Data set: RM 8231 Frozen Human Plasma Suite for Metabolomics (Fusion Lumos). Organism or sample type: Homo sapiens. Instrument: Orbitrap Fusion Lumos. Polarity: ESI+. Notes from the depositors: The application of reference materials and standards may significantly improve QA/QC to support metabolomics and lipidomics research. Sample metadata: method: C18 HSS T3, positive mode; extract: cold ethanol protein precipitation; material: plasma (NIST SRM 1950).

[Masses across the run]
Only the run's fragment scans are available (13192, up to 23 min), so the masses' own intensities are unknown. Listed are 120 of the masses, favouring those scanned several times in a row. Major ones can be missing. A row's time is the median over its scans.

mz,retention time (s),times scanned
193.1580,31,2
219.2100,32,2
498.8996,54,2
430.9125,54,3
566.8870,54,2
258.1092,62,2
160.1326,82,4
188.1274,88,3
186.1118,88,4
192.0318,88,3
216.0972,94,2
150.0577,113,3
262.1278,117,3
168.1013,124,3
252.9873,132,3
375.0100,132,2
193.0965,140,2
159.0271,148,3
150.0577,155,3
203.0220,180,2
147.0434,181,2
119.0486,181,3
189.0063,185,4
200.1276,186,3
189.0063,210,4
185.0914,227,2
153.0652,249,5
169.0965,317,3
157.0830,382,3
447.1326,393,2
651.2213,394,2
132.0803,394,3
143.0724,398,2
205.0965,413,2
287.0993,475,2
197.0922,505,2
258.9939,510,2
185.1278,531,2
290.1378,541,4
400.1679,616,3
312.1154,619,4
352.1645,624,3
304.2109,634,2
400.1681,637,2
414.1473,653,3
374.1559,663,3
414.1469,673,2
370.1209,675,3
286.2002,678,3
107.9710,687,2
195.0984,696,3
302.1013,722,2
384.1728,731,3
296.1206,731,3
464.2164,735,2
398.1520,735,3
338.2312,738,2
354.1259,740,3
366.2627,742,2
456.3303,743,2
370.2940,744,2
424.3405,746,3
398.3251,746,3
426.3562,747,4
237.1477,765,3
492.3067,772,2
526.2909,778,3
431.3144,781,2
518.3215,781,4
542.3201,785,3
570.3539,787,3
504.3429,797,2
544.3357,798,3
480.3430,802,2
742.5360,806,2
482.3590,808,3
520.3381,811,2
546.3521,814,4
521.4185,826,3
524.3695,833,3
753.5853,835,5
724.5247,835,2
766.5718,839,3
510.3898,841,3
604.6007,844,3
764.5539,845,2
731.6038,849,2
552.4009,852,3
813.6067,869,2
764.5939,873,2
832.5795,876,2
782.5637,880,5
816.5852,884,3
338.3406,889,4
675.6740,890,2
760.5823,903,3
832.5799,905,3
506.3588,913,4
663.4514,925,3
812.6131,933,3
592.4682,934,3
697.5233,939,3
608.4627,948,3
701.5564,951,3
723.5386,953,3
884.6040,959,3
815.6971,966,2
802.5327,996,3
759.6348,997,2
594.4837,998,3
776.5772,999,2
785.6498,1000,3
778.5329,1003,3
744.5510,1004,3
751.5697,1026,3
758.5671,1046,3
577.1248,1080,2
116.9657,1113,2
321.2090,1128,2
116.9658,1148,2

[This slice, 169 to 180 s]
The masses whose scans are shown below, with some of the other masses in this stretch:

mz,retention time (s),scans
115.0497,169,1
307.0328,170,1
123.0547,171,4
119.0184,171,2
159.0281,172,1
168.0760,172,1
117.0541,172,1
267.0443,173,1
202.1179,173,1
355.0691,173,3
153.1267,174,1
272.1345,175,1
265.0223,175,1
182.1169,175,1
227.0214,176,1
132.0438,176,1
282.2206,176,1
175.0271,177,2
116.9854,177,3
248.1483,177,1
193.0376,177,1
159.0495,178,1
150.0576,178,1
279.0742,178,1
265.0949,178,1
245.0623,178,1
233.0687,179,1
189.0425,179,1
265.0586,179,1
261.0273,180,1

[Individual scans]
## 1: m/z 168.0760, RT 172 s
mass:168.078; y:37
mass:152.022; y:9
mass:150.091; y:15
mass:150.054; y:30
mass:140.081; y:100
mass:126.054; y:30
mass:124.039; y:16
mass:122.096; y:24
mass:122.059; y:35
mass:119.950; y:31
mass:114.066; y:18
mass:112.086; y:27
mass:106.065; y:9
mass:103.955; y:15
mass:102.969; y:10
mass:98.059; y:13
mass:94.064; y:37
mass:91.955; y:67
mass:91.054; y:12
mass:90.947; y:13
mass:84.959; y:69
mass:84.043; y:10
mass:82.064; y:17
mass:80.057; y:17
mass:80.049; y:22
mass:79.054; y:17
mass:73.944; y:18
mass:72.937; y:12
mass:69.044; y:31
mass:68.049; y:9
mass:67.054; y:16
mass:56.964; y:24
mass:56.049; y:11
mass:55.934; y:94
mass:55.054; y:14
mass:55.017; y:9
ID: Losses from the precursor: CO to 140.081. Best ion formula, uncertain: C7H10N3O2+. This scan alone may not settle the call.

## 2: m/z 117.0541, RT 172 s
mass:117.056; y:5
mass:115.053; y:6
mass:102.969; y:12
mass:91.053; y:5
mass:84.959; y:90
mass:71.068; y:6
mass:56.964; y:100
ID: Best ion formula, uncertain: C5H9O3+. The call may need more than this one scan. Much of the strong signal is not assigned to this ion.

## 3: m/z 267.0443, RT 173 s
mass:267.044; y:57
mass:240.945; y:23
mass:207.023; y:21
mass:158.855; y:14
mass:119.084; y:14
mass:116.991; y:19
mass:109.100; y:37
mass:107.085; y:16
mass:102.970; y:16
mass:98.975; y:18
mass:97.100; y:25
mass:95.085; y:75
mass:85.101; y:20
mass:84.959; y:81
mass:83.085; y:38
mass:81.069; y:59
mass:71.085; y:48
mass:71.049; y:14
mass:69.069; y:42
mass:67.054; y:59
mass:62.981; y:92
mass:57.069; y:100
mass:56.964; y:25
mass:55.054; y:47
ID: Losses from the precursor: C2H4O2 to 207.023. Fragments with one fitting formula: 81.069 C6H9+, 69.069 C5H9+, 67.054 C5H7+, 57.069 C4H9+, 55.054 C4H7+.

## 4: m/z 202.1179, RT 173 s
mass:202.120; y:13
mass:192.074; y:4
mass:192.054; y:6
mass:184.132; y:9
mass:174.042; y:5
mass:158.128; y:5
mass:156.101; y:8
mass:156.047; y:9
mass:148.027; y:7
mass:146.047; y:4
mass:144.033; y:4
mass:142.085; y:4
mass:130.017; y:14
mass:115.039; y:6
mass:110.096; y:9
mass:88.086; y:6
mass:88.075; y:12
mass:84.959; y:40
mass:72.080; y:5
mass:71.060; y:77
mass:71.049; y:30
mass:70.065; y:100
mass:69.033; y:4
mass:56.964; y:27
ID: Fragment formulas: 88.075 C4H10NO+, 71.060 C3H7N2+, 71.049 C4H7O+, 70.065 C4H8N+. Tentatively 2-Oxo-5-(3,3-dimethylguanidine-1-yl)pentanoic acid, CN(C)C(N)=NCCCC(=O)C(=O)O or a related isomer (C8H15N3O3, [M+H]+). Confidence 0.55. Class: Carboxylic acids and derivatives.
Chance of each structure for C8H15N3O3 [M+H]+: 2-Oxo-5-(3,3-dimethylguanidine-1-yl)pentanoic acid, CN(C)C(N)=NCCCC(=O)C(=O)O 44%; 5-(3,3'-dimethylguanidino)-2-oxopentanoate, CN=C(NC)NCCCC(=O)C(=O)O 7%; not listed 49%

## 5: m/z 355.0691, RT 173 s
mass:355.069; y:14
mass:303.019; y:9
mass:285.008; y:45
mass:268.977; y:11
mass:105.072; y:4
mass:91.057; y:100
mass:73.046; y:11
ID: Likely siloxane background ion. Confidence 0.95.

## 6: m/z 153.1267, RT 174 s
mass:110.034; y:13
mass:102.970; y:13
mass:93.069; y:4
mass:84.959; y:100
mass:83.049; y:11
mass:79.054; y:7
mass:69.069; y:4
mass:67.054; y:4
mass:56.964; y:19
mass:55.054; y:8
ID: C10H17O+; most likely C10H16O as [M+H]+. No structure assigned. Much of the strong signal is not assigned to this ion.

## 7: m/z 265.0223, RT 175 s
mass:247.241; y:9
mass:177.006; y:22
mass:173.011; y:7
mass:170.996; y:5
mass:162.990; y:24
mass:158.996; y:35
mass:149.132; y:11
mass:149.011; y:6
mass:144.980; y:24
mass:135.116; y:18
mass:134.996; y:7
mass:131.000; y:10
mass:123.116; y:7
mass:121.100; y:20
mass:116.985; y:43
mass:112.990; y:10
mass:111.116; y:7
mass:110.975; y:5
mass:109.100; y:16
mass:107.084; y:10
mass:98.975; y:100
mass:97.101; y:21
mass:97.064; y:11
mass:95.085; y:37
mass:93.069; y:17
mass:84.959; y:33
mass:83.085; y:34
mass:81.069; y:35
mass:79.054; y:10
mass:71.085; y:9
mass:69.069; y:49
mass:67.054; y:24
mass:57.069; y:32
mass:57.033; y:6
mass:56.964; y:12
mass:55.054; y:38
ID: Losses from the precursor: C6H12O6 to 84.959. Fragments with one fitting formula: 57.069 C4H9+, 57.033 C3H5O+, 55.054 C4H7+.

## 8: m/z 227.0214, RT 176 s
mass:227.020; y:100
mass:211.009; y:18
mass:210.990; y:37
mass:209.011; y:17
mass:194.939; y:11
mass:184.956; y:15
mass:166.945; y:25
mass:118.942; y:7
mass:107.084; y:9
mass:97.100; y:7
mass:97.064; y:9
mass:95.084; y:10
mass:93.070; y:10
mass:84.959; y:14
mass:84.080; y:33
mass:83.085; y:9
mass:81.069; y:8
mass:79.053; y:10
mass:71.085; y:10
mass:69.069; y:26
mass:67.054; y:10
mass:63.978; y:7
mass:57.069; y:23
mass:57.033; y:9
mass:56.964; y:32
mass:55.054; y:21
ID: Losses from the precursor: H2O to 209.011. Fragments with one fitting formula: 71.085 C5H11+, 69.069 C5H9+, 67.054 C5H7+, 57.069 C4H9+, 55.054 C4H7+.

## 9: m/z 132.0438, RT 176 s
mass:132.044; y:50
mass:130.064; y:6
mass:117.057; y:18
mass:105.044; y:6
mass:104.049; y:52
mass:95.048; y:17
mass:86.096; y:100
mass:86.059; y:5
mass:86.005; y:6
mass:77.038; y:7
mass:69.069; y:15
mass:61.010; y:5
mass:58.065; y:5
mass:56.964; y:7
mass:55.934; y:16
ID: Losses from the precursor: CO to 104.049. Best ion formula, uncertain: C8H6NO+. Another ion of the same compound would help confirm this. Much of the strong signal is not assigned to this ion.

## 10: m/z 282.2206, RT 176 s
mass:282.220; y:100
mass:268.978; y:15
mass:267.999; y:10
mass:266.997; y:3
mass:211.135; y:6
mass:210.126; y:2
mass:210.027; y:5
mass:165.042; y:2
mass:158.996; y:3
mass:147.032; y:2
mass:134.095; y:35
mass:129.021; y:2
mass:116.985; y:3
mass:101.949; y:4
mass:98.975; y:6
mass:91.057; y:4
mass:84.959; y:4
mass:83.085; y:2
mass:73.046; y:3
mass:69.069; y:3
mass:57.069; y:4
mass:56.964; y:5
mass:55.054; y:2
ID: Composition C20H28N+; not identified further.

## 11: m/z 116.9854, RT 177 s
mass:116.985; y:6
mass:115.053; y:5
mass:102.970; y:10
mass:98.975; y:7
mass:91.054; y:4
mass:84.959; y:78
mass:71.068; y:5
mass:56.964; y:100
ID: Likely inorganic or metal-containing ion. Confidence 0.80.

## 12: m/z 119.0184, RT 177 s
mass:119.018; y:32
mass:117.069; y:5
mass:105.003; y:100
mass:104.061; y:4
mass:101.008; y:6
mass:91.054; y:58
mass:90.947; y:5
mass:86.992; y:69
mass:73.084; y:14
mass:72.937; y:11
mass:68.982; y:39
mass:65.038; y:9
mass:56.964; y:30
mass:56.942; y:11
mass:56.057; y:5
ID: Likely magnesium adduct ion: MgC2H7O4+. Confidence 0.87.

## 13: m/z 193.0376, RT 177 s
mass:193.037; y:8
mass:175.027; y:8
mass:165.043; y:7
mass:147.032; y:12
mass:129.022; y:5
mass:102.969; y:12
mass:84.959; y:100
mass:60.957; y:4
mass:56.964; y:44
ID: Likely calcium adduct ion: CaC5H13O5+. Confidence 0.75.

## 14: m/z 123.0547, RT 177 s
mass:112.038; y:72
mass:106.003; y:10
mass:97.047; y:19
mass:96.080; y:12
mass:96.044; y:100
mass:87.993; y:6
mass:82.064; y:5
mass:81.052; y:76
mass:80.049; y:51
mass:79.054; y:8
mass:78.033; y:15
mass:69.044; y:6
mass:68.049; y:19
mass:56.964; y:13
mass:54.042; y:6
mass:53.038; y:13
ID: Losses from the precursor: HCN to 96.044, HNCO to 80.049, CH3NO to 78.033. C6H7N2O+; most likely C6H6N2O as [M+H]+. No structure assigned. Much of the strong signal is not assigned to this ion.

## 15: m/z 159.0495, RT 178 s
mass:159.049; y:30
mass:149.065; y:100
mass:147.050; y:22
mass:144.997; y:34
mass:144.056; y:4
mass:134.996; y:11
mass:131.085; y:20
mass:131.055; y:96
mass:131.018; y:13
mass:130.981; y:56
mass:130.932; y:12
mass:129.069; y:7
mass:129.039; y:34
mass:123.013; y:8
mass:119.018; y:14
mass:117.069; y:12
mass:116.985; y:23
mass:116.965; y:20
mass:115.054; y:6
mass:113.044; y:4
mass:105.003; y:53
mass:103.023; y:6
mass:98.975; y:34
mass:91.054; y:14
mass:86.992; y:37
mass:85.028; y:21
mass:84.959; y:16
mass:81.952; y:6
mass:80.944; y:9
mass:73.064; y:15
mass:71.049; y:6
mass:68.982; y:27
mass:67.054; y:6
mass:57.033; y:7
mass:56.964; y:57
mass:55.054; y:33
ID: Losses from the precursor: CO to 131.055, C2H4 to 131.018, CH2O to 129.039.

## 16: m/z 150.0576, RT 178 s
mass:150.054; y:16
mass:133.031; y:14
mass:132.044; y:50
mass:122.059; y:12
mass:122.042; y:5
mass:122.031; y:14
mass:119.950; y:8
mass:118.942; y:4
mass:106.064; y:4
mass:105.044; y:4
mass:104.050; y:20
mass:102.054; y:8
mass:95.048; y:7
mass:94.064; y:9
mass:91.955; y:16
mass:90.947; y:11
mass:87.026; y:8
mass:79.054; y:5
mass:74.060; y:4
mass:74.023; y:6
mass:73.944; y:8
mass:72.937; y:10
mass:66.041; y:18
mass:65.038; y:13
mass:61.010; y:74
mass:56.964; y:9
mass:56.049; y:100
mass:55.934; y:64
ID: Losses from the precursor: NH3 to 133.031. Assigned ions: 61.010 C2H5S+, 56.049 C3H6N+. Likely Methionine, CSCCC(N)C(=O)O (C5H11NO2S, [M+H]+).

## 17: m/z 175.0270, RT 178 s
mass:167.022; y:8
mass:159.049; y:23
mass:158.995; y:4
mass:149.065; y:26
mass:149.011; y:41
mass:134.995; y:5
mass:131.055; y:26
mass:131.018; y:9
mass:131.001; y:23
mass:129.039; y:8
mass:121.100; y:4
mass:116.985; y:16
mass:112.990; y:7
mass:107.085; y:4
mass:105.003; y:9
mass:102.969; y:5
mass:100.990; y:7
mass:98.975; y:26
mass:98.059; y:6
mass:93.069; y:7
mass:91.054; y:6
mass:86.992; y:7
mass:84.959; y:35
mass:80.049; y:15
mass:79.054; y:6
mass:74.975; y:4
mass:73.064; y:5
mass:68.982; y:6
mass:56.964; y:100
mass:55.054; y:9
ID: Likely magnesium adduct ion: MgC5H11O3S+. Confidence 0.52.

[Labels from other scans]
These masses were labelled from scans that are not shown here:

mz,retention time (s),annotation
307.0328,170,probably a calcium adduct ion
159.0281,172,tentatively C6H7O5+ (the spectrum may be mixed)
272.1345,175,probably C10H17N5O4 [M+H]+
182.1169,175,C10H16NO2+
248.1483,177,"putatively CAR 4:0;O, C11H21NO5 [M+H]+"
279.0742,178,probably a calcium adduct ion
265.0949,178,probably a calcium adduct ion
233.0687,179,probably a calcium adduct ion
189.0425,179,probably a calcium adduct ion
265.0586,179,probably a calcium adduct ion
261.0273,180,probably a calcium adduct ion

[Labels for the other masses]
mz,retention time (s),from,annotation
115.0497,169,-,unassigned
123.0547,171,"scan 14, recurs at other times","probably C6H6N2O [M+H]+ (the spectrum may be mixed) (perhaps background, or a peak's tail)"
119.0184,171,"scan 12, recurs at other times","probably a magnesium adduct ion (perhaps background, or a peak's tail)"
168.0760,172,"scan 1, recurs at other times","tentatively C7H10N3O2+ (perhaps background, or a peak's tail)"
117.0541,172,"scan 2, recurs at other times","tentatively C5H9O3+ (the spectrum may be mixed) (perhaps background, or a peak's tail)"
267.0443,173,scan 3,unassigned
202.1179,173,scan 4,"tentatively 2-Oxo-5-(3,3-dimethylguanidine-1-yl)pentanoic acid or an isomer, C8H15N3O3 [M+H]+"
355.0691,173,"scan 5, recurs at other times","probably a siloxane background ion (perhaps background, or a peak's tail)"
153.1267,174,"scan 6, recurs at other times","probably C10H16O [M+H]+ (the spectrum may be mixed) (perhaps background, or a peak's tail)"
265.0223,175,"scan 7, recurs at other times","unassigned (perhaps background, or a peak's tail)"
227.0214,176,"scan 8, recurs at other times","unassigned (perhaps background, or a peak's tail)"
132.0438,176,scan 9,tentatively C8H6NO+ (the spectrum may be mixed)
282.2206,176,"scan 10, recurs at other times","probably C20H28N+ (perhaps background, or a peak's tail)"
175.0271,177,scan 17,probably a magnesium adduct ion
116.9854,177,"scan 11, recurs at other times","probably an inorganic or metal-containing ion (perhaps background, or a peak's tail)"
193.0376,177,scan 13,probably a calcium adduct ion
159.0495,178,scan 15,unassigned
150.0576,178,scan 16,"likely Methionine, C5H11NO2S [M+H]+"
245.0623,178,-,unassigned